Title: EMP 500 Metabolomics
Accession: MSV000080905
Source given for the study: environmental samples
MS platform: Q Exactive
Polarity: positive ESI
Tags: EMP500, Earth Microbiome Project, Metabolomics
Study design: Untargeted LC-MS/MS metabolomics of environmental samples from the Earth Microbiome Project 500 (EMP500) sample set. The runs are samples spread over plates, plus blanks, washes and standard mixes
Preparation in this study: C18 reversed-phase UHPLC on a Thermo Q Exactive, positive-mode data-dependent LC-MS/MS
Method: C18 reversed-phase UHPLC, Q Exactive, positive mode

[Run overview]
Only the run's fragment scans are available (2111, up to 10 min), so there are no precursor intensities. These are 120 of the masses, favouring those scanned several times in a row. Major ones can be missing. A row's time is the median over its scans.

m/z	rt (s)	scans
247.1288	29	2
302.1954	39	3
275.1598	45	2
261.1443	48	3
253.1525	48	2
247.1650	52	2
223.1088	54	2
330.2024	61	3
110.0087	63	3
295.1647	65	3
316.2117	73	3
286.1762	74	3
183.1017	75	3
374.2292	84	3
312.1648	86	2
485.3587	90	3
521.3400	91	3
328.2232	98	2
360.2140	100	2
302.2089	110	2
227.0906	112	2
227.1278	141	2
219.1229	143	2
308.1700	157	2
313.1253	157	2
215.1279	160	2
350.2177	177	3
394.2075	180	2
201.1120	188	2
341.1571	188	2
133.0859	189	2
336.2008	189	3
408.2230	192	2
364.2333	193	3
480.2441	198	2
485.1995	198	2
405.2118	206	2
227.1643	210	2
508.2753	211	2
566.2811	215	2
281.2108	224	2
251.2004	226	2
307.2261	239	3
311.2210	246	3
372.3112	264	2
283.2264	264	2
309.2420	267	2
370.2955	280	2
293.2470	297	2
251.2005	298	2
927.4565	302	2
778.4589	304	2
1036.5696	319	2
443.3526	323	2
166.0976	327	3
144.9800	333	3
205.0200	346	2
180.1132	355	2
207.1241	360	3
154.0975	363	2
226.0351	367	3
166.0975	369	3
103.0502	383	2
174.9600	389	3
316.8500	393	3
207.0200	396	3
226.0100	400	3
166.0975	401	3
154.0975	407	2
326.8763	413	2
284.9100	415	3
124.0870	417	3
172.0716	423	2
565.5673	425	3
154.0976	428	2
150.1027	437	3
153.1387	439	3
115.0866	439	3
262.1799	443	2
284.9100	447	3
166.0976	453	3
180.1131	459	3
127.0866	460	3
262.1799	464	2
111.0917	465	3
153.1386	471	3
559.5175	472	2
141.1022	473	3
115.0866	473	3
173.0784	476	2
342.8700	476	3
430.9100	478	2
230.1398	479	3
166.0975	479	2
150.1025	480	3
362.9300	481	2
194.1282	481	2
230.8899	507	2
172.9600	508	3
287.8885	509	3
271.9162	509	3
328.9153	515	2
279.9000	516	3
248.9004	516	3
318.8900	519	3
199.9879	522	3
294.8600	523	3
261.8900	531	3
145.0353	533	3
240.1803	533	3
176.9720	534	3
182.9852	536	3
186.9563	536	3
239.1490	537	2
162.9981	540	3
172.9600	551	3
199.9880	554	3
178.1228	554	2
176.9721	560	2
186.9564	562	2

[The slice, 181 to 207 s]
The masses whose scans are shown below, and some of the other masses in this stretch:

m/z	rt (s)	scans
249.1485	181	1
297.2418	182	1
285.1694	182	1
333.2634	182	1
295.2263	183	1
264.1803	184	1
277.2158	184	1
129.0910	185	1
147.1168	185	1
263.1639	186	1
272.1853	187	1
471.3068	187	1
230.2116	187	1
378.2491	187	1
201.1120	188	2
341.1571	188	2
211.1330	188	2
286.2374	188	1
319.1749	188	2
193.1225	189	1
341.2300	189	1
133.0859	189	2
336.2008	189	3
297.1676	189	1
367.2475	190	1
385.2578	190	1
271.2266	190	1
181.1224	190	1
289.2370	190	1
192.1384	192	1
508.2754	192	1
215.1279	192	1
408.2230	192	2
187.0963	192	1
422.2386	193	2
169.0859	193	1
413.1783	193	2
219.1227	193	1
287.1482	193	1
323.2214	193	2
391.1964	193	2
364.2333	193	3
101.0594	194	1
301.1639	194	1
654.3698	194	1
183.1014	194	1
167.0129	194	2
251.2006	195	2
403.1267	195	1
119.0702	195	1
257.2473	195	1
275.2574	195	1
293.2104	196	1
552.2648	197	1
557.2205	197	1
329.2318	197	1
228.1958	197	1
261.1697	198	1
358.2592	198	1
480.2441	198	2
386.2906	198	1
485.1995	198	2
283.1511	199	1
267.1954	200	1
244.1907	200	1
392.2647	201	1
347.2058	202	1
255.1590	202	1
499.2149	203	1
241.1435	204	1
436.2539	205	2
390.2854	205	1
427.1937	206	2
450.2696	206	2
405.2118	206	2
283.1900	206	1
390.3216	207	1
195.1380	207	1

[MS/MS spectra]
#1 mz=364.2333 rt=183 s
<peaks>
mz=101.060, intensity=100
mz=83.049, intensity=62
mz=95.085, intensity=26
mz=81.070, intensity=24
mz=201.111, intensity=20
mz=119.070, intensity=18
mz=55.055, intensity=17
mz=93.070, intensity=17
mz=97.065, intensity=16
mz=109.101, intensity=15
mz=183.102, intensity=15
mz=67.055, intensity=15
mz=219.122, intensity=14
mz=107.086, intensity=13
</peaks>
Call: Tentative composition C17H34NO7+.
Annotated peaks:
- 219.122 C10H19O5+ (loss of C7H15NO2)
- 201.111 C10H17O4+ (loss of C7H17NO3)
- 183.102 C10H15O3+
- 119.070 C5H11O3+
- 109.101 C8H13+
- 107.086 C8H11+
- 101.060 C5H9O2+
- 97.065 C6H9O+
- 95.085 C7H11+
- 93.070 C7H9+
- 83.049 C5H7O+
- 81.070 C6H9+
- 67.055 C5H7+
- 55.055 C4H7+

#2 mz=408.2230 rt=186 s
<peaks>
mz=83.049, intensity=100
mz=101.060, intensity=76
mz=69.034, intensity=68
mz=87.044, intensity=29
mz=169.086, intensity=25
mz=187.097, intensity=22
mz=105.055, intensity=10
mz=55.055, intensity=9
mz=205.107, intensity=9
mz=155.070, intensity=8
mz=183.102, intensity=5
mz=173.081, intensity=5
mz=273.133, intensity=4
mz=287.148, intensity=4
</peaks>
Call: Likely formula C18H30O9 ([M+NH4]+, ion C18H34NO9+). Likely class: Carboxylic acids and derivatives.
Annotated peaks:
- 273.133 C13H21O6+ (loss of C5H13NO3)
- 205.107 C9H17O5+
- 187.097 C9H15O4+
- 183.102 C10H15O3+
- 173.081 C8H13O4+
- 169.086 C9H13O3+
- 155.070 C8H11O3+
- 105.055 C4H9O3+
- 101.060 C5H9O2+
- 87.044 C4H7O2+
- 83.049 C5H7O+
- 69.034 C4H5O+
- 55.055 C4H7+

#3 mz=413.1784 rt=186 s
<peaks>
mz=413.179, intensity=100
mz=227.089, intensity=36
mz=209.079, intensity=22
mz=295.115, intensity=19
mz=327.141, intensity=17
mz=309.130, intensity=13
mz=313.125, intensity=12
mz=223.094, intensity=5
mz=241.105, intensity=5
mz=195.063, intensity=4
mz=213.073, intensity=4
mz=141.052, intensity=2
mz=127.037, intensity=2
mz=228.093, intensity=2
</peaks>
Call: Appears at about the same time as scan 2, and together they fit one molecule, C18H30O9, as [M+NH4]+ there and [M+Na]+ here. So this ion is probably C18H30NaO9+.
Annotated peaks:
- 413.179 C18H30NaO9+ precursor
- 327.141 C14H24NaO7+ (loss of C4H6O2)
- 313.125 C13H22NaO7+ (loss of C5H8O2)
- 309.130 C14H22NaO6+ (loss of C4H8O3)
- 295.115 C13H20NaO6+ (loss of C5H10O3)
- 241.105 C10H18NaO5+ (loss of C8H12O4)
- 227.089 C9H16NaO5+ (loss of C9H14O4)
- 223.094 C10H16NaO4+ (loss of C8H14O5)
- 213.073 C8H14NaO5+
- 209.079 C9H14NaO4+
- 195.063 C8H12NaO4+
- 141.052 C5H10NaO3+
- 127.037 C4H8NaO3+

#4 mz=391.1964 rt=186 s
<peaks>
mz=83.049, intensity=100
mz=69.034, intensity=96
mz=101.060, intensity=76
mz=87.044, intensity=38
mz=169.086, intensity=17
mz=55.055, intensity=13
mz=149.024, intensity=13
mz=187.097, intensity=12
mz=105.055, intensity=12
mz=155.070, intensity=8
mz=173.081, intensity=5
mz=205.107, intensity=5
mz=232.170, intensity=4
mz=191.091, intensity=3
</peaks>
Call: Elutes with scan 2, and together they fit one molecule, C18H30O9, as [M+NH4]+ there and [M+H]+ here. The ion is then C18H31O9+.
Annotated peaks:
- 205.107 C9H17O5+ (loss of C9H14O4)
- 187.097 C9H15O4+
- 173.081 C8H13O4+
- 169.086 C9H13O3+
- 155.070 C8H11O3+
- 149.024 C8H5O3+
- 105.055 C4H9O3+
- 101.060 C5H9O2+
- 87.044 C4H7O2+
- 83.049 C5H7O+
- 69.034 C4H5O+
- 55.055 C4H7+

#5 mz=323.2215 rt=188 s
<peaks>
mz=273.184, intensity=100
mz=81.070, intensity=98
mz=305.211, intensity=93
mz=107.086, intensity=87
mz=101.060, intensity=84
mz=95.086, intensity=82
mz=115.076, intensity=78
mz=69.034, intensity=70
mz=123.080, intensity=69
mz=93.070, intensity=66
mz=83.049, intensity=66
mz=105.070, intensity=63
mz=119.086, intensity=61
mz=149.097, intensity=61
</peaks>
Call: Ion formula C19H31O4+; adduct and structure open.
Annotated peaks:
- 305.211 C19H29O3+ (loss of H2O)
- 273.184 C18H25O2+
- 149.097 C10H13O+ (loss of C9H18O3)
- 123.080 C8H11O+
- 119.086 C9H11+
- 115.076 C6H11O2+
- 107.086 C8H11+
- 105.070 C8H9+
- 101.060 C5H9O2+
- 95.086 C7H11+
- 93.070 C7H9+
- 83.049 C5H7O+
- 81.070 C6H9+
- 69.034 C4H5O+

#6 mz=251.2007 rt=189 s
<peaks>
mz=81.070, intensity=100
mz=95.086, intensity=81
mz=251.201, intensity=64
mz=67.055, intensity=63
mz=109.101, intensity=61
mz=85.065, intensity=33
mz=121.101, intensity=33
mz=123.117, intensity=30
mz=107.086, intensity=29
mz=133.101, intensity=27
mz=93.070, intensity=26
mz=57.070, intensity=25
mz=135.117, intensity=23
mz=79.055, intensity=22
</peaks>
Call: Ion formula C16H27O2+; adduct and structure open. Likely class: Fatty Acyls.
Annotated peaks:
- 251.201 C16H27O2+ precursor
- 135.117 C10H15+ (loss of C6H12O2)
- 133.101 C10H13+ (loss of C6H14O2)
- 123.117 C9H15+ (loss of C7H12O2)
- 121.101 C9H13+ (loss of C7H14O2)
- 109.101 C8H13+ (loss of C8H14O2)
- 107.086 C8H11+ (loss of C8H16O2)
- 95.086 C7H11+ (loss of C9H16O2)
- 93.070 C7H9+ (loss of C9H18O2)
- 85.065 C5H9O+ (loss of C11H18O)
- 81.070 C6H9+ (loss of C10H18O2)
- 79.055 C6H7+ (loss of C10H20O2)
- 67.055 C5H7+ (loss of C11H20O2)
- 57.070 C4H9+ (loss of C12H18O2)

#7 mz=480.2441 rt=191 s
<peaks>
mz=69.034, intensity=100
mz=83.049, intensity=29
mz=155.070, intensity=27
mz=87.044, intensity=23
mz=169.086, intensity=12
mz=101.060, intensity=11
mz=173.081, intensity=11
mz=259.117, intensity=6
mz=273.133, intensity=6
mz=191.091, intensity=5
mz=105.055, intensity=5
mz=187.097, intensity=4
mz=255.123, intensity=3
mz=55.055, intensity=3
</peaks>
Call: Likely formula C21H34O11 ([M+NH4]+, ion C21H38NO11+). Likely class: Carboxylic acids and derivatives.
Candidates for C21H34O11 [M+NH4]+, with the chance of each:
- COC(=O)CC(C)OC(=O)CC(C)OC(=O)CC(C)OC(=O)CC(C)OC(=O)CC(C)O (in silico) 0.20
- other 0.80
Annotated peaks:
- 273.133 C13H21O6+
- 259.117 C12H19O6+
- 191.091 C8H15O5+
- 187.097 C9H15O4+
- 173.081 C8H13O4+
- 169.086 C9H13O3+
- 155.070 C8H11O3+
- 105.055 C4H9O3+
- 101.060 C5H9O2+
- 87.044 C4H7O2+
- 83.049 C5H7O+
- 69.034 C4H5O+

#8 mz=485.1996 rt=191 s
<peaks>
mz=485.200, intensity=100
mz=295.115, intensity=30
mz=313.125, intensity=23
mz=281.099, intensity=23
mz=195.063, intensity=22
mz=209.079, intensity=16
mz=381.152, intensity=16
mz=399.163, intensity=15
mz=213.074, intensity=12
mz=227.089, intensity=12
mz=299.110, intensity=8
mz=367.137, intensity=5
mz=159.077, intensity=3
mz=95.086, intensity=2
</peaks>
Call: Appears at about the same time as scan 7, and the two masses fit one molecule, C21H34O11, as [M+NH4]+ there and [M+Na]+ here. That would make the ion C21H34NaO11+.
Candidates for C21H34O11 [M+Na]+, with the chance of each:
- COC(=O)CC(C)OC(=O)CC(C)OC(=O)CC(C)OC(=O)CC(C)OC(=O)CC(C)O (in silico) 0.20
- other 0.80
Annotated peaks:
- 485.200 C21H34NaO11+ precursor
- 313.125 C13H22NaO7+ (loss of C8H12O4)
- 299.110 C12H20NaO7+ (loss of C9H14O4)
- 295.115 C13H20NaO6+ (loss of C8H14O5)
- 281.099 C12H18NaO6+
- 227.089 C9H16NaO5+
- 213.074 C8H14NaO5+
- 209.079 C9H14NaO4+
- 195.063 C8H12NaO4+
- 95.086 C7H11+

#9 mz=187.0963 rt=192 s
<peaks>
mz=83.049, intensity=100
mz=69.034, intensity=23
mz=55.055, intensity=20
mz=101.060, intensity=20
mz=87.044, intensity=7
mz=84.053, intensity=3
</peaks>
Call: Ion formula C9H15O4+; adduct and structure open.
Annotated peaks:
- 101.060 C5H9O2+ (loss of C4H6O2)
- 87.044 C4H7O2+ (loss of C5H8O2)
- 83.049 C5H7O+ (loss of C4H8O3)
- 69.034 C4H5O+ (loss of C5H10O3)
- 55.055 C4H7+ (loss of C5H8O4)

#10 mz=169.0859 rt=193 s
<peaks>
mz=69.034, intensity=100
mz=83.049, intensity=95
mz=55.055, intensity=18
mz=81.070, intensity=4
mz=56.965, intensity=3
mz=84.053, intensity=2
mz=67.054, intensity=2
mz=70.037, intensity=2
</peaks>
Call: Ion formula C9H13O3+; adduct and structure open.
Annotated peaks:
- 83.049 C5H7O+ (loss of C4H6O2)
- 81.070 C6H9+ (loss of C3H4O3)
- 69.034 C4H5O+ (loss of C5H8O2)
- 55.055 C4H7+ (loss of C5H6O3)

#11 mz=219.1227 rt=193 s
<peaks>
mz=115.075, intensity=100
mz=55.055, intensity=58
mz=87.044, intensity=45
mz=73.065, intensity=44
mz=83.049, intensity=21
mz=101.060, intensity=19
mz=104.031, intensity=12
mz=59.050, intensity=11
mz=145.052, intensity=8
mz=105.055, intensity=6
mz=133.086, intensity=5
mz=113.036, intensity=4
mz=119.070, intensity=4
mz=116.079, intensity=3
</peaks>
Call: Likely formula C10H18O5 ([M+H]+, ion C10H19O5+).
Candidates for C10H18O5 [M+H]+, with the chance of each:
- 3-(3-hydroxypentanoyloxy)pentanoic acid, CCC(O)CC(=O)OC(CC)CC(=O)O 0.04
- methyl 3-(3-hydroxybutanoyloxy)pentanoate, CCC(CC(=O)OC)OC(=O)CC(C)O 0.04
- 3-(3-hydroxyhexanoyloxy)butanoic acid, CCCC(O)CC(=O)OC(C)CC(=O)O 0.04
- other 0.88
Annotated peaks:
- 133.086 C6H13O3+ (loss of C4H6O2)
- 115.075 C6H11O2+ (loss of C4H8O3)
- 105.055 C4H9O3+ (loss of C6H10O2)
- 101.060 C5H9O2+ (loss of C5H10O3)
- 87.044 C4H7O2+ (loss of C6H12O3)
- 83.049 C5H7O+ (loss of C5H12O4)
- 73.065 C4H9O+ (loss of C6H10O4)
- 59.050 C3H7O+ (loss of C7H12O4)
- 55.055 C4H7+ (loss of C6H12O5)

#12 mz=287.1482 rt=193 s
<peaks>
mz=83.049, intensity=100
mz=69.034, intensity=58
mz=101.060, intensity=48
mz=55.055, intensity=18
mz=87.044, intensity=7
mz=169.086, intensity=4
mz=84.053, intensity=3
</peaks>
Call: Ion formula C14H23O6+; adduct and structure open.
Annotated peaks:
- 169.086 C9H13O3+ (loss of C5H10O3)
- 101.060 C5H9O2+ (loss of C9H14O4)
- 87.044 C4H7O2+
- 83.049 C5H7O+
- 69.034 C4H5O+
- 55.055 C4H7+

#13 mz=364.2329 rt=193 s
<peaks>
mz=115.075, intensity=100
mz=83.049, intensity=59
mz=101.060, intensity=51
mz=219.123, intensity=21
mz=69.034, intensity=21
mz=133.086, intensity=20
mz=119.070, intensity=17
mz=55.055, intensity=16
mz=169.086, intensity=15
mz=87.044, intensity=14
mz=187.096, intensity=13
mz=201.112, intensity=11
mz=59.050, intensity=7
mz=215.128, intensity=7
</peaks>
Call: Likely formula C17H30O7 ([M+NH4]+, ion C17H34NO7+).
Annotated peaks:
- 219.123 C10H19O5+ (loss of C7H15NO2)
- 215.128 C11H19O4+ (loss of C6H15NO3)
- 201.112 C10H17O4+ (loss of C7H17NO3)
- 187.096 C9H15O4+ (loss of C8H19NO3)
- 169.086 C9H13O3+
- 133.086 C6H13O3+
- 119.070 C5H11O3+
- 115.075 C6H11O2+
- 101.060 C5H9O2+
- 87.044 C4H7O2+
- 83.049 C5H7O+
- 69.034 C4H5O+
- 59.050 C3H7O+
- 55.055 C4H7+

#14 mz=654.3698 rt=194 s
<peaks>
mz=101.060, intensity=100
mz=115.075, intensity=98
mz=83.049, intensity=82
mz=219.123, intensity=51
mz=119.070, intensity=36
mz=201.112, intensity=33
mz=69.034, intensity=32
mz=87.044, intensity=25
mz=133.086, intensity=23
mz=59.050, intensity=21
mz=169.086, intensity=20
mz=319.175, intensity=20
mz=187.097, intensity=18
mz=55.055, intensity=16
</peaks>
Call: Likely formula C15H26O7 ([2M+NH4]+, ion C30H56NO14+). Another ion of the same compound would help confirm this.
Annotated peaks:
- 319.175 C15H27O7+
- 219.123 C10H19O5+
- 201.112 C10H17O4+
- 187.097 C9H15O4+
- 169.086 C9H13O3+
- 133.086 C6H13O3+
- 119.070 C5H11O3+
- 115.075 C6H11O2+
- 101.060 C5H9O2+
- 87.044 C4H7O2+
- 83.049 C5H7O+
- 69.034 C4H5O+
- 59.050 C3H7O+
- 55.055 C4H7+

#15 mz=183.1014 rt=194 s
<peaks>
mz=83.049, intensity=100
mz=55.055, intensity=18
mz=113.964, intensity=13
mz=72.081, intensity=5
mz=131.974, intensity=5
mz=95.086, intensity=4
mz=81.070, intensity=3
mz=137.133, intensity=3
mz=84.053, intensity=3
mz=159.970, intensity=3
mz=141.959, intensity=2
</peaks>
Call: Ion formula C10H15O3+; adduct and structure open.
Candidates for C10H14O3 [M+H]+, with the chance of each:
- [(E)-pent-2-enoyl] (E)-pent-2-enoate, CCC=CC(=O)OC(=O)C=CCC 0.08
- Bis(2,3-epoxycyclopentyl)ether, C1CC2OC2C1OC1CCC2OC12 0.04
- other 0.88
Annotated peaks:
- 83.049 C5H7O+ (loss of C5H8O2)
- 55.055 C4H7+ (loss of C6H8O3)

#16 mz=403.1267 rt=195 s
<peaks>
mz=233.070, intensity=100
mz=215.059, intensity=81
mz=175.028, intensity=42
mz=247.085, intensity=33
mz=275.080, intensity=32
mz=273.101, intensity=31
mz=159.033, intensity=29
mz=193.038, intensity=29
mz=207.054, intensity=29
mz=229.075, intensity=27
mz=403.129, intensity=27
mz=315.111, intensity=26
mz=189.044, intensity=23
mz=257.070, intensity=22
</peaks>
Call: Mass differences fit C6H10O4 to 257.070. Tentative formulas, best first: C14H29O9P2+, score 0.18. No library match.

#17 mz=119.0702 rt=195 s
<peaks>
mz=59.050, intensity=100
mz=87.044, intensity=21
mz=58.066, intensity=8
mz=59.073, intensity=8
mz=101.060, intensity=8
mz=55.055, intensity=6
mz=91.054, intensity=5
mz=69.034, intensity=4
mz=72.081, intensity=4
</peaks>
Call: Ion formula C5H11O3+; adduct and structure open.
Annotated peaks:
- 101.060 C5H9O2+ (loss of H2O)
- 87.044 C4H7O2+ (loss of CH4O)
- 69.034 C4H5O+
- 59.050 C3H7O+ (loss of C2H4O2)
- 55.055 C4H7+ (loss of CH2O2 + H2O)

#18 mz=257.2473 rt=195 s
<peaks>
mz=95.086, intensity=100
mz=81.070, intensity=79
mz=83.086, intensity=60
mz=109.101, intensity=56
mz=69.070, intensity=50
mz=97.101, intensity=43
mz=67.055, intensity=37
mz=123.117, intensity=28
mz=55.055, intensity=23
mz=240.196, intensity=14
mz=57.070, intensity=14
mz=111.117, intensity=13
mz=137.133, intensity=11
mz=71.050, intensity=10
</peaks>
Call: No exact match. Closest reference: FA 16:1 ([M+H]+ 255.2319), shifted by +2.0157 (+H2). 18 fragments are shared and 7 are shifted. Ion C16H33O2+, neutral C16H32O2. Probably two more hydrogens (a reduced form); the site is not known. The link is tentative.
Annotated peaks:
- 137.133 C10H17+
- 123.117 C9H15+
- 111.117 C8H15+ (loss of C8H18O2)
- 109.101 C8H13+
- 97.101 C7H13+ (loss of C9H20O2)
- 95.086 C7H11+
- 83.086 C6H11+ (loss of C10H22O2)
- 81.070 C6H9+
- 71.050 C4H7O+ (loss of C12H26O)
- 69.070 C5H9+ (loss of C11H24O2)
- 67.055 C5H7+
- 57.070 C4H9+
- 55.055 C4H7+

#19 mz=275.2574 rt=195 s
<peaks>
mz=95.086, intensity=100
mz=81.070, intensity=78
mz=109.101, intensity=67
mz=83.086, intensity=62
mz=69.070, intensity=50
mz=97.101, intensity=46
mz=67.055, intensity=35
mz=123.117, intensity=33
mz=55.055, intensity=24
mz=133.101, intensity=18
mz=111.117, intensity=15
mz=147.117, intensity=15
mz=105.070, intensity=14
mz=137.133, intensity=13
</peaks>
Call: Likely formula C16H34O3 ([M+H]+, ion C16H35O3+).
Annotated peaks:
- 137.133 C10H17+
- 123.117 C9H15+
- 111.117 C8H15+
- 109.101 C8H13+
- 97.101 C7H13+
- 95.086 C7H11+
- 83.086 C6H11+
- 81.070 C6H9+
- 69.070 C5H9+
- 67.055 C5H7+
- 55.055 C4H7+

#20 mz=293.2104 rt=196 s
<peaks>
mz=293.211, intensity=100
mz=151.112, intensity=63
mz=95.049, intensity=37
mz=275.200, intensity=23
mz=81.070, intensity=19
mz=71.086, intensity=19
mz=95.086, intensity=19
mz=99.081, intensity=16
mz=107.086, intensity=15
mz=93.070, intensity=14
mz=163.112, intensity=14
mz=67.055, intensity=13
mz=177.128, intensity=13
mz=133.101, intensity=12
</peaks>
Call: Ion formula C18H29O3+; adduct and structure open.
Annotated peaks:
- 293.211 C18H29O3+ precursor
- 275.200 C18H27O2+ (loss of H2O)
- 177.128 C12H17O+ (loss of C6H12O2)
- 163.112 C11H15O+ (loss of C7H14O2)
- 151.112 C10H15O+ (loss of C8H14O2)
- 133.101 C10H13+ (loss of C8H16O3)
- 107.086 C8H11+ (loss of C10H18O3)
- 99.081 C6H11O+ (loss of C12H18O2)
- 95.086 C7H11+ (loss of C11H18O3)
- 95.049 C6H7O+ (loss of C12H22O2)
- 93.070 C7H9+
- 81.070 C6H9+
- 71.086 C5H11+
- 67.055 C5H7+

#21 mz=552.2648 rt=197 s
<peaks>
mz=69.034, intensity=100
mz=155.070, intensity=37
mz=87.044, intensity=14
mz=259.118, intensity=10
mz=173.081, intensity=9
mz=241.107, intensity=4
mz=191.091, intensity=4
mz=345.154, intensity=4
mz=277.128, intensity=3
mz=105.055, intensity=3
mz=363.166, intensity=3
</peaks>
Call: [M+NH4]+ of C24H38O13, probably CC(O)CC(=O)OC(C)CC(=O)OC(C)CC(=O)OC(C)CC(=O)OC(C)CC(=O)OC(C)CC(=O)O. Likely class: Carboxylic acids and derivatives.
Candidates for C24H38O13 [M+NH4]+, with the chance of each:
- CC(O)CC(=O)OC(C)CC(=O)OC(C)CC(=O)OC(C)CC(=O)OC(C)CC(=O)OC(C)CC(=O)O 0.79
- other 0.21
Annotated peaks:
- 259.118 C12H19O6+
- 241.107 C12H17O5+
- 191.091 C8H15O5+
- 173.081 C8H13O4+
- 155.070 C8H11O3+
- 87.044 C4H7O2+
- 69.034 C4H5O+

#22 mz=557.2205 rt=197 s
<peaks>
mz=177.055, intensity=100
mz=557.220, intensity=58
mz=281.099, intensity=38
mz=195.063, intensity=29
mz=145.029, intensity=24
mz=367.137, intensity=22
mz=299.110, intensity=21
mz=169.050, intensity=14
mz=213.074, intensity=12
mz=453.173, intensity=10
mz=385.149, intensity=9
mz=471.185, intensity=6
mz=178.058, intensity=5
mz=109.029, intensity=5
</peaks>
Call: Appears at about the same time as scan 21, and the two masses fit one molecule, C24H38O13, as [M+NH4]+ there and [M+Na]+ here. [M+Na]+ of C24H38O13, probably CC(O)CC(=O)OC(C)CC(=O)OC(C)CC(=O)OC(C)CC(=O)OC(C)CC(=O)OC(C)CC(=O)O. Likely class: Carboxylic acids and derivatives. This scan alone may not settle the call.
Candidates for C24H38O13 [M+Na]+, with the chance of each:
- CC(O)CC(=O)OC(C)CC(=O)OC(C)CC(=O)OC(C)CC(=O)OC(C)CC(=O)OC(C)CC(=O)O 0.74
- other 0.26
Annotated peaks:
- 557.220 C24H38NaO13+ precursor
- 453.173 C20H30NaO10+ (loss of C4H8O3)
- 299.110 C12H20NaO7+
- 281.099 C12H18NaO6+
- 213.074 C8H14NaO5+
- 195.063 C8H12NaO4+
- 177.055 C10H9O3+
- 169.050 C8H9O4+
- 145.029 C9H5O2+
- 109.029 C6H5O2+

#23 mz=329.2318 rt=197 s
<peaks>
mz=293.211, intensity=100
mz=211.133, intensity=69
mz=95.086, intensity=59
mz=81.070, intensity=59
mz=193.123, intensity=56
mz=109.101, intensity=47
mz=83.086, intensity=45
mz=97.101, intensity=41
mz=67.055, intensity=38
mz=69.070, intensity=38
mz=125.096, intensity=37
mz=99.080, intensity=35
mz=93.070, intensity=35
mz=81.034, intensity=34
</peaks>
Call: Ion formula C18H33O5+; adduct and structure open.
Annotated peaks:
- 293.211 C18H29O3+ (loss of 2 H2O)
- 211.133 C12H19O3+ (loss of C6H14O2)
- 125.096 C8H13O+
- 109.101 C8H13+
- 99.080 C6H11O+
- 97.101 C7H13+
- 95.086 C7H11+
- 93.070 C7H9+
- 83.086 C6H11+
- 81.070 C6H9+
- 81.034 C5H5O+
- 69.070 C5H9+
- 67.055 C5H7+

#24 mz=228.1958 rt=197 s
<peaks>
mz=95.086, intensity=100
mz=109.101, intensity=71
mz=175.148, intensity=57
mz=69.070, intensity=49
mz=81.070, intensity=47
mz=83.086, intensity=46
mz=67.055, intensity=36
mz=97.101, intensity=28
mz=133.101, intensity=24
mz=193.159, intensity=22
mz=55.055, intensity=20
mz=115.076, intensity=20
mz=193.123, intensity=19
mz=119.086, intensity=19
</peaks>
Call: Ion formula C13H26NO2+; adduct and structure open. Likely class: Fatty Acyls.
Annotated peaks:
- 193.159 C13H21O+ (loss of H2O + NH3)
- 175.148 C13H19+ (loss of 2 H2O + NH3)
- 133.101 C10H13+
- 119.086 C9H11+
- 115.076 C6H11O2+ (loss of C7H15N)
- 109.101 C8H13+ (loss of C5H13NO2)
- 97.101 C7H13+ (loss of C6H13NO2)
- 95.086 C7H11+ (loss of C6H15NO2)
- 83.086 C6H11+ (loss of C7H15NO2)
- 81.070 C6H9+ (loss of C7H17NO2)
- 69.070 C5H9+ (loss of C8H17NO2)
- 67.055 C5H7+ (loss of C8H19NO2)
- 55.055 C4H7+ (loss of C9H19NO2)

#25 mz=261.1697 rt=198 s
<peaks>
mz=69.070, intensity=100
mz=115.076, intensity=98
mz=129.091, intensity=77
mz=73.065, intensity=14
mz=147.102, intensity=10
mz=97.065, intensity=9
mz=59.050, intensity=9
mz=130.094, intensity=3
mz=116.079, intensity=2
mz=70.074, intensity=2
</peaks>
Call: Likely formula C13H24O5 ([M+H]+, ion C13H25O5+).
Annotated peaks:
- 147.102 C7H15O3+ (loss of C6H10O2)
- 129.091 C7H13O2+ (loss of C6H12O3)
- 115.076 C6H11O2+ (loss of C7H14O3)
- 97.065 C6H9O+ (loss of C7H16O4)
- 73.065 C4H9O+ (loss of C9H16O4)
- 69.070 C5H9+ (loss of C8H16O5)
- 59.050 C3H7O+

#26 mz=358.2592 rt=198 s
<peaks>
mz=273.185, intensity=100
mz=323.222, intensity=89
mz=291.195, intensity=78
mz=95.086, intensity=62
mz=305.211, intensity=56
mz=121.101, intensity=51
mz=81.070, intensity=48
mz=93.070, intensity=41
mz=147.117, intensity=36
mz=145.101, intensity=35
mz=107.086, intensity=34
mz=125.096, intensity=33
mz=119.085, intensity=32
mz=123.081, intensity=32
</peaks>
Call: Likely formula C19H32O5 ([M+NH4]+, ion C19H36NO5+). Likely class: Fatty Acyls.
Annotated peaks:
- 323.222 C19H31O4+ (loss of H2O + NH3)
- 305.211 C19H29O3+ (loss of 2 H2O + NH3)
- 291.195 C18H27O3+
- 273.185 C18H25O2+
- 147.117 C11H15+
- 145.101 C11H13+
- 125.096 C8H13O+
- 123.081 C8H11O+
- 121.101 C9H13+
- 119.085 C9H11+
- 107.086 C8H11+
- 95.086 C7H11+
- 93.070 C7H9+
- 81.070 C6H9+

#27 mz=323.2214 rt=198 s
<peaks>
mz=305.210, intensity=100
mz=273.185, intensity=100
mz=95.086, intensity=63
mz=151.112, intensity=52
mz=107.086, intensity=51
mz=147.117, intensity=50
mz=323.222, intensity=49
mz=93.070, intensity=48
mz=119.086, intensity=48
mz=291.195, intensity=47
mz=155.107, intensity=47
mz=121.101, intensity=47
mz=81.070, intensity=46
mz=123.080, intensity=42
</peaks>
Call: Ion formula C19H31O4+; adduct and structure open.
Annotated peaks:
- 323.222 C19H31O4+ precursor
- 305.210 C19H29O3+ (loss of H2O)
- 291.195 C18H27O3+ (loss of CH4O)
- 273.185 C18H25O2+
- 155.107 C9H15O2+ (loss of C10H16O2)
- 151.112 C10H15O+ (loss of C9H16O3)
- 147.117 C11H15+ (loss of C8H16O4)
- 123.080 C8H11O+
- 121.101 C9H13+
- 119.086 C9H11+
- 107.086 C8H11+
- 95.086 C7H11+
- 93.070 C7H9+
- 81.070 C6H9+

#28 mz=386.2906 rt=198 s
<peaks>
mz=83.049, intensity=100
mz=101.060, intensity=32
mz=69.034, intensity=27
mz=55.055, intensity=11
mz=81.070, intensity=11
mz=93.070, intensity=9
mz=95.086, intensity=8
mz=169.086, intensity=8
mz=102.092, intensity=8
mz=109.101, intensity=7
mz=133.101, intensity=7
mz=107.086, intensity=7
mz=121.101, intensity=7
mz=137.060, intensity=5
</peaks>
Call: Ion formula C21H40NO5+; adduct and structure open.
Annotated peaks:
- 169.086 C9H13O3+
- 137.060 C8H9O2+
- 133.101 C10H13+
- 121.101 C9H13+
- 109.101 C8H13+
- 107.086 C8H11+
- 102.092 C5H12NO+
- 101.060 C5H9O2+
- 95.086 C7H11+
- 93.070 C7H9+
- 83.049 C5H7O+
- 81.070 C6H9+
- 69.034 C4H5O+
- 55.055 C4H7+

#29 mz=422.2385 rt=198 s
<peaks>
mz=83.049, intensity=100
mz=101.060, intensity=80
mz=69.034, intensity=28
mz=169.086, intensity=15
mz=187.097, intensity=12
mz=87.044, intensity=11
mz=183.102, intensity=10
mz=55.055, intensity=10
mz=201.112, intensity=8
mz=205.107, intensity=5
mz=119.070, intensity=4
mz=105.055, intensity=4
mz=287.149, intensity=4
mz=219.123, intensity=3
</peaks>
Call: Likely formula C19H32O9 ([M+NH4]+, ion C19H36NO9+).
Annotated peaks:
- 287.149 C14H23O6+ (loss of C5H13NO3)
- 205.107 C9H17O5+
- 201.112 C10H17O4+
- 187.097 C9H15O4+
- 183.102 C10H15O3+
- 169.086 C9H13O3+
- 119.070 C5H11O3+
- 105.055 C4H9O3+
- 101.060 C5H9O2+
- 87.044 C4H7O2+
- 83.049 C5H7O+
- 69.034 C4H5O+
- 55.055 C4H7+

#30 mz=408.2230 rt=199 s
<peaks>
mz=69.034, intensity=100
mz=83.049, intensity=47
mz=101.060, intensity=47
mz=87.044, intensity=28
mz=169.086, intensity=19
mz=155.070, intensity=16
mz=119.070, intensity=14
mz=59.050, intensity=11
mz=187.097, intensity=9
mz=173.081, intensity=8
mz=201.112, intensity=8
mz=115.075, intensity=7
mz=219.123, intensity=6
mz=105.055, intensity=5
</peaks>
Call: Likely formula C18H30O9 ([M+NH4]+, ion C18H34NO9+). Likely class: Carboxylic acids and derivatives.
Annotated peaks:
- 219.123 C10H19O5+ (loss of C8H15NO4)
- 201.112 C10H17O4+
- 187.097 C9H15O4+
- 173.081 C8H13O4+
- 169.086 C9H13O3+
- 155.070 C8H11O3+
- 119.070 C5H11O3+
- 115.075 C6H11O2+
- 105.055 C4H9O3+
- 101.060 C5H9O2+
- 87.044 C4H7O2+
- 83.049 C5H7O+
- 69.034 C4H5O+
- 59.050 C3H7O+

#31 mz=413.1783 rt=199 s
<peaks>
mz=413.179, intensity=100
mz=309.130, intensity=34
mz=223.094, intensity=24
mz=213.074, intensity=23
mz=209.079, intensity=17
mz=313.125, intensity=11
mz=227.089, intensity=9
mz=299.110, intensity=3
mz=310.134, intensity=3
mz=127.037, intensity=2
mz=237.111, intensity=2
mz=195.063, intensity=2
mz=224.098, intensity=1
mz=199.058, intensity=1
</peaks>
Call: This mass peaks at the same time as that of scan 2, and the two masses fit one molecule, C18H30O9, as [M+NH4]+ there and [M+Na]+ here. So this ion is probably C18H30NaO9+.
Candidates for C18H30O9 [M+Na]+, with the chance of each:
- CCOC(=O)CC(C)OC(=O)CC(C)OC(=O)CC(C)OC(=O)CC(C)O (in silico) 0.19
- other 0.81
Annotated peaks:
- 413.179 C18H30NaO9+ precursor
- 313.125 C13H22NaO7+ (loss of C5H8O2)
- 309.130 C14H22NaO6+ (loss of C4H8O3)
- 299.110 C12H20NaO7+ (loss of C6H10O2)
- 237.111 C11H18NaO4+ (loss of C7H12O5)
- 227.089 C9H16NaO5+ (loss of C9H14O4)
- 223.094 C10H16NaO4+ (loss of C8H14O5)
- 213.074 C8H14NaO5+
- 209.079 C9H14NaO4+
- 195.063 C8H12NaO4+
- 127.037 C4H8NaO3+

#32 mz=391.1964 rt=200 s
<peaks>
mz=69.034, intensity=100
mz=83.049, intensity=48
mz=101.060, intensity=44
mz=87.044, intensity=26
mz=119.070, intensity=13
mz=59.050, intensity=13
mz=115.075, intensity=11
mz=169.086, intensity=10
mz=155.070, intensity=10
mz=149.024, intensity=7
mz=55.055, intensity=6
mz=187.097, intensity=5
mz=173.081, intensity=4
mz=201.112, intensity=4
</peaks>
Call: This mass peaks at the same time as that of scan 2, and the two masses fit one molecule, C18H30O9, as [M+NH4]+ there and [M+H]+ here. The ion is then C18H31O9+.
Annotated peaks:
- 187.097 C9H15O4+
- 173.081 C8H13O4+
- 169.086 C9H13O3+
- 155.070 C8H11O3+
- 149.024 C8H5O3+
- 119.070 C5H11O3+
- 115.075 C6H11O2+
- 101.060 C5H9O2+
- 87.044 C4H7O2+
- 83.049 C5H7O+
- 69.034 C4H5O+
- 59.050 C3H7O+
- 55.055 C4H7+

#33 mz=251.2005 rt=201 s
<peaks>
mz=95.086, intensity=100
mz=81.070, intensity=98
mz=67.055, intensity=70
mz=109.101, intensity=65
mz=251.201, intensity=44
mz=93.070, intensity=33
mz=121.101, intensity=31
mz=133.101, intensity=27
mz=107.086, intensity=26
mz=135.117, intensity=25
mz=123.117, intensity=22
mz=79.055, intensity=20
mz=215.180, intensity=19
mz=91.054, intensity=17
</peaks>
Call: Ion formula C16H27O2+; adduct and structure open.
Annotated peaks:
- 251.201 C16H27O2+ precursor
- 215.180 C16H23+ (loss of 2 H2O)
- 135.117 C10H15+ (loss of C6H12O2)
- 133.101 C10H13+ (loss of C6H14O2)
- 123.117 C9H15+ (loss of C7H12O2)
- 121.101 C9H13+ (loss of C7H14O2)
- 109.101 C8H13+ (loss of C8H14O2)
- 107.086 C8H11+ (loss of C8H16O2)
- 95.086 C7H11+ (loss of C9H16O2)
- 93.070 C7H9+ (loss of C9H18O2)
- 91.054 C7H7+ (loss of C9H20O2)
- 81.070 C6H9+ (loss of C10H18O2)
- 79.055 C6H7+ (loss of C10H20O2)
- 67.055 C5H7+ (loss of C11H20O2)

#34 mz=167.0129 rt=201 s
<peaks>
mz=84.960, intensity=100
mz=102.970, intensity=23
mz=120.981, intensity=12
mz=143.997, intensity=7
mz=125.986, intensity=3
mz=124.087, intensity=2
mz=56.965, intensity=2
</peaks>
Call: Likely inorganic or metal-containing ion.

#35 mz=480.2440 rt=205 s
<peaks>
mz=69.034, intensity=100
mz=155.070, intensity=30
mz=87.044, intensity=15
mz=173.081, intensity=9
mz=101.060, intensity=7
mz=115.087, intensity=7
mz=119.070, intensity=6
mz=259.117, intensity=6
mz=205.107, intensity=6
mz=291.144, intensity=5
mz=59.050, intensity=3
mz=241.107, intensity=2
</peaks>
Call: Likely formula C21H34O11 ([M+NH4]+, ion C21H38NO11+). Likely class: Carboxylic acids and derivatives.
Candidates for C21H34O11 [M+NH4]+, with the chance of each:
- COC(=O)CC(C)OC(=O)CC(C)OC(=O)CC(C)OC(=O)CC(C)OC(=O)CC(C)O (in silico) 0.20
- other 0.80
Annotated peaks:
- 291.144 C13H23O7+ (loss of C8H15NO4)
- 259.117 C12H19O6+
- 205.107 C9H17O5+
- 173.081 C8H13O4+
- 155.070 C8H11O3+
- 119.070 C5H11O3+
- 101.060 C5H9O2+
- 87.044 C4H7O2+
- 69.034 C4H5O+

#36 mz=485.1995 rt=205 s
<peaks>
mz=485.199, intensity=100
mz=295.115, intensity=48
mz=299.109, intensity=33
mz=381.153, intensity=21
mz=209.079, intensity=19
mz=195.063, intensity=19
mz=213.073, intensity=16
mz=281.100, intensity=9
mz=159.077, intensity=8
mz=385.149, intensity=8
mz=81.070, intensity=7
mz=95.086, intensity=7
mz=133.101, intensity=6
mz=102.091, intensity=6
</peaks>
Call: This mass peaks at the same time as that of scan 7, and the two masses fit one molecule, C21H34O11, as [M+NH4]+ there and [M+Na]+ here. That would make the ion C21H34NaO11+.
Annotated peaks:
- 485.199 C21H34NaO11+ precursor
- 299.109 C12H20NaO7+ (loss of C9H14O4)
- 295.115 C13H20NaO6+ (loss of C8H14O5)
- 281.100 C12H18NaO6+
- 213.073 C8H14NaO5+
- 209.079 C9H14NaO4+
- 195.063 C8H12NaO4+
- 133.101 C10H13+
- 95.086 C7H11+
- 81.070 C6H9+

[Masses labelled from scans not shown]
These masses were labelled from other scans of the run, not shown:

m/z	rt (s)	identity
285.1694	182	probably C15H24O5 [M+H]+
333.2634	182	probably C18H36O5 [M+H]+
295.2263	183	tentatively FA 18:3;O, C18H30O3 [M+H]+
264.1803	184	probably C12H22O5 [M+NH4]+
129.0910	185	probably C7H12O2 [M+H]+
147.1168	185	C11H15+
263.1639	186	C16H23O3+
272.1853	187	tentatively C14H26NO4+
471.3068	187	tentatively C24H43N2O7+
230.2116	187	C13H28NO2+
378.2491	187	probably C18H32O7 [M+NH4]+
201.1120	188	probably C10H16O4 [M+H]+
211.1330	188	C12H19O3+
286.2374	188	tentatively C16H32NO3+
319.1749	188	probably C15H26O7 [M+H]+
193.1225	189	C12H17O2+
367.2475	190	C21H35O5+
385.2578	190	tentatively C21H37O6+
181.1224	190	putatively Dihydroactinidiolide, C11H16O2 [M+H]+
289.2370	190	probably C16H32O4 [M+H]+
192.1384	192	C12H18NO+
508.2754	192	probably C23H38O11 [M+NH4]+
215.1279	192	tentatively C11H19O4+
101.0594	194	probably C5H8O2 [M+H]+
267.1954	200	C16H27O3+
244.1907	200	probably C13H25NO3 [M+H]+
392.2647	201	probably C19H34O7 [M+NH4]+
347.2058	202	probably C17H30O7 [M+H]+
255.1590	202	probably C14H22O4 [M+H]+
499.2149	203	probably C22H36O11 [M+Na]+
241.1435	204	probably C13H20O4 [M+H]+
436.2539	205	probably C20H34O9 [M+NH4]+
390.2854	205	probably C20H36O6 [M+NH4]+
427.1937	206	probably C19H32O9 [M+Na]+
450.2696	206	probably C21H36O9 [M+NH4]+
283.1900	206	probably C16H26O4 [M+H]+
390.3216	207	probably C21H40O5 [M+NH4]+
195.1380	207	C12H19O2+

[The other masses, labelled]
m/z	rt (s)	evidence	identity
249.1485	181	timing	probably [M+H-2H2O]+ of the molecule that gives 285.1694 (C15H24O5)
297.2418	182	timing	probably [M+H-2H2O]+ of the molecule that gives 333.2634 (C18H36O5)
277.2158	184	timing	probably [M+H-H2O]+ of the molecule that gives 295.2263 (tentatively FA 18:3;O)
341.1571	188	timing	probably [M+Na]+ of the molecule that gives 319.1749 (C15H26O7)
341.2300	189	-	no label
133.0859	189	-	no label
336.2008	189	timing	probably [M+NH4]+ of the molecule that gives 319.1749 (C15H26O7)
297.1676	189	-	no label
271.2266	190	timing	probably [M+H-H2O]+ of the molecule that gives 289.2370 (C16H32O4)
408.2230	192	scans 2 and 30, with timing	probably [M+NH4]+ of the molecule that gives 391.1964 (C18H30O9)
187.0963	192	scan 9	C9H15O4+
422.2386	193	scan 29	probably C19H32O9 [M+NH4]+
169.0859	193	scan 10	C9H13O3+
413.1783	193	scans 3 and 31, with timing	probably [M+Na]+ of the molecule that gives 391.1964 (C18H30O9)
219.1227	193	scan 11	probably C10H18O5 [M+H]+
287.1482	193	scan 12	C14H23O6+
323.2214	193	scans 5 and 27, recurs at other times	C19H31O4+ (perhaps background, or a peak's tail)
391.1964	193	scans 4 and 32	probably C18H30O9 [M+H]+
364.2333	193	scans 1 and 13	probably C17H30O7 [M+NH4]+
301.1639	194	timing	probably [M+H-H2O]+ of the molecule that gives 654.3698 (C15H26O7)
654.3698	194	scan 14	probably C15H26O7 [2M+NH4]+
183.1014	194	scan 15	C10H15O3+
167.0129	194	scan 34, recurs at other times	probably an inorganic or metal-containing ion (perhaps background, or a peak's tail)
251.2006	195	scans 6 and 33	C16H27O2+
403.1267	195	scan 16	no label
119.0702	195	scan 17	C5H11O3+
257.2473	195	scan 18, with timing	probably [M+H-H2O]+ of the molecule that gives 275.2574 (C16H34O3)
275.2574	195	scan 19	probably C16H34O3 [M+H]+
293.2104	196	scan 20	C18H29O3+
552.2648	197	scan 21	likely CC(O)CC(=O)OC(C)CC(=O)OC(C)CC(=O)OC(C)CC(=O)OC(C)CC(=O)OC(C)CC(=O)O, C24H38O13 [M+NH4]+, usually a lab contaminant
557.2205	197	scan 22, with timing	probably [M+Na]+ of the molecule that gives 552.2648 (C24H38O13), usually a lab contaminant
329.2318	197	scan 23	C18H33O5+
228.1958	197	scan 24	C13H26NO2+
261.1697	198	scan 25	probably C13H24O5 [M+H]+
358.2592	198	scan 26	probably C19H32O5 [M+NH4]+
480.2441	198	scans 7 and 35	probably C21H34O11 [M+NH4]+
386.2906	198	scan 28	C21H40NO5+
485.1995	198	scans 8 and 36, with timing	probably [M+Na]+ of the molecule that gives 480.2441 (C21H34O11)
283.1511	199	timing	probably [M+Na]+ of the molecule that gives 261.1697 (C13H24O5)
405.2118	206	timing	probably [M+H]+ of the molecule that gives 427.1937 (C19H32O9)

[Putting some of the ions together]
- At 182 s, 2 masses probably come from one molecule, C15H24O5: 285.1694 [M+H]+ and 249.1485 [M+H-2H2O]+.
- At 182 s, 2 masses probably come from one molecule, C18H36O5: 333.2634 [M+H]+ and 297.2418 [M+H-2H2O]+.
- At 183 s, 2 masses probably come from one molecule, tentatively FA 18:3;O (C18H30O3): 295.2263 [M+H]+ and 277.2158 [M+H-H2O]+.
- At 188 s, 3 masses probably come from one molecule, C15H26O7: 319.1749 [M+H]+, 341.1571 [M+Na]+ and 336.2008 [M+NH4]+.
- At 190 s, 2 masses probably come from one molecule, C16H32O4: 289.2370 [M+H]+ and 271.2266 [M+H-H2O]+.
- At 193 s, 3 masses probably come from one molecule, C18H30O9: 391.1964 [M+H]+, 413.1783 [M+Na]+ and 408.2230 [M+NH4]+.
- At 194 s, 2 masses probably come from one molecule, C15H26O7: 654.3698 [2M+NH4]+ and 301.1639 [M+H-H2O]+.
- At 195 s, 2 masses probably come from one molecule, C16H34O3: 275.2574 [M+H]+ and 257.2473 [M+H-H2O]+.
- At 197 s, 2 masses probably come from one molecule, likely CC(O)CC(=O)OC(C)CC(=O)OC(C)CC(=O)OC(C)CC(=O)OC(C)CC(=O)OC(C)CC(=O)O (C24H38O13), usually a lab contaminant: 552.2648 [M+NH4]+ and 557.2205 [M+Na]+.
- At 198 s, 2 masses probably come from one molecule, C13H24O5: 261.1697 [M+H]+ and 283.1511 [M+Na]+.
- At 198 s, 2 masses probably come from one molecule, C21H34O11: 480.2441 [M+NH4]+ and 485.1995 [M+Na]+.
- At 206 s, 2 masses probably come from one molecule, C19H32O9: 427.1937 [M+Na]+ and 405.2118 [M+H]+.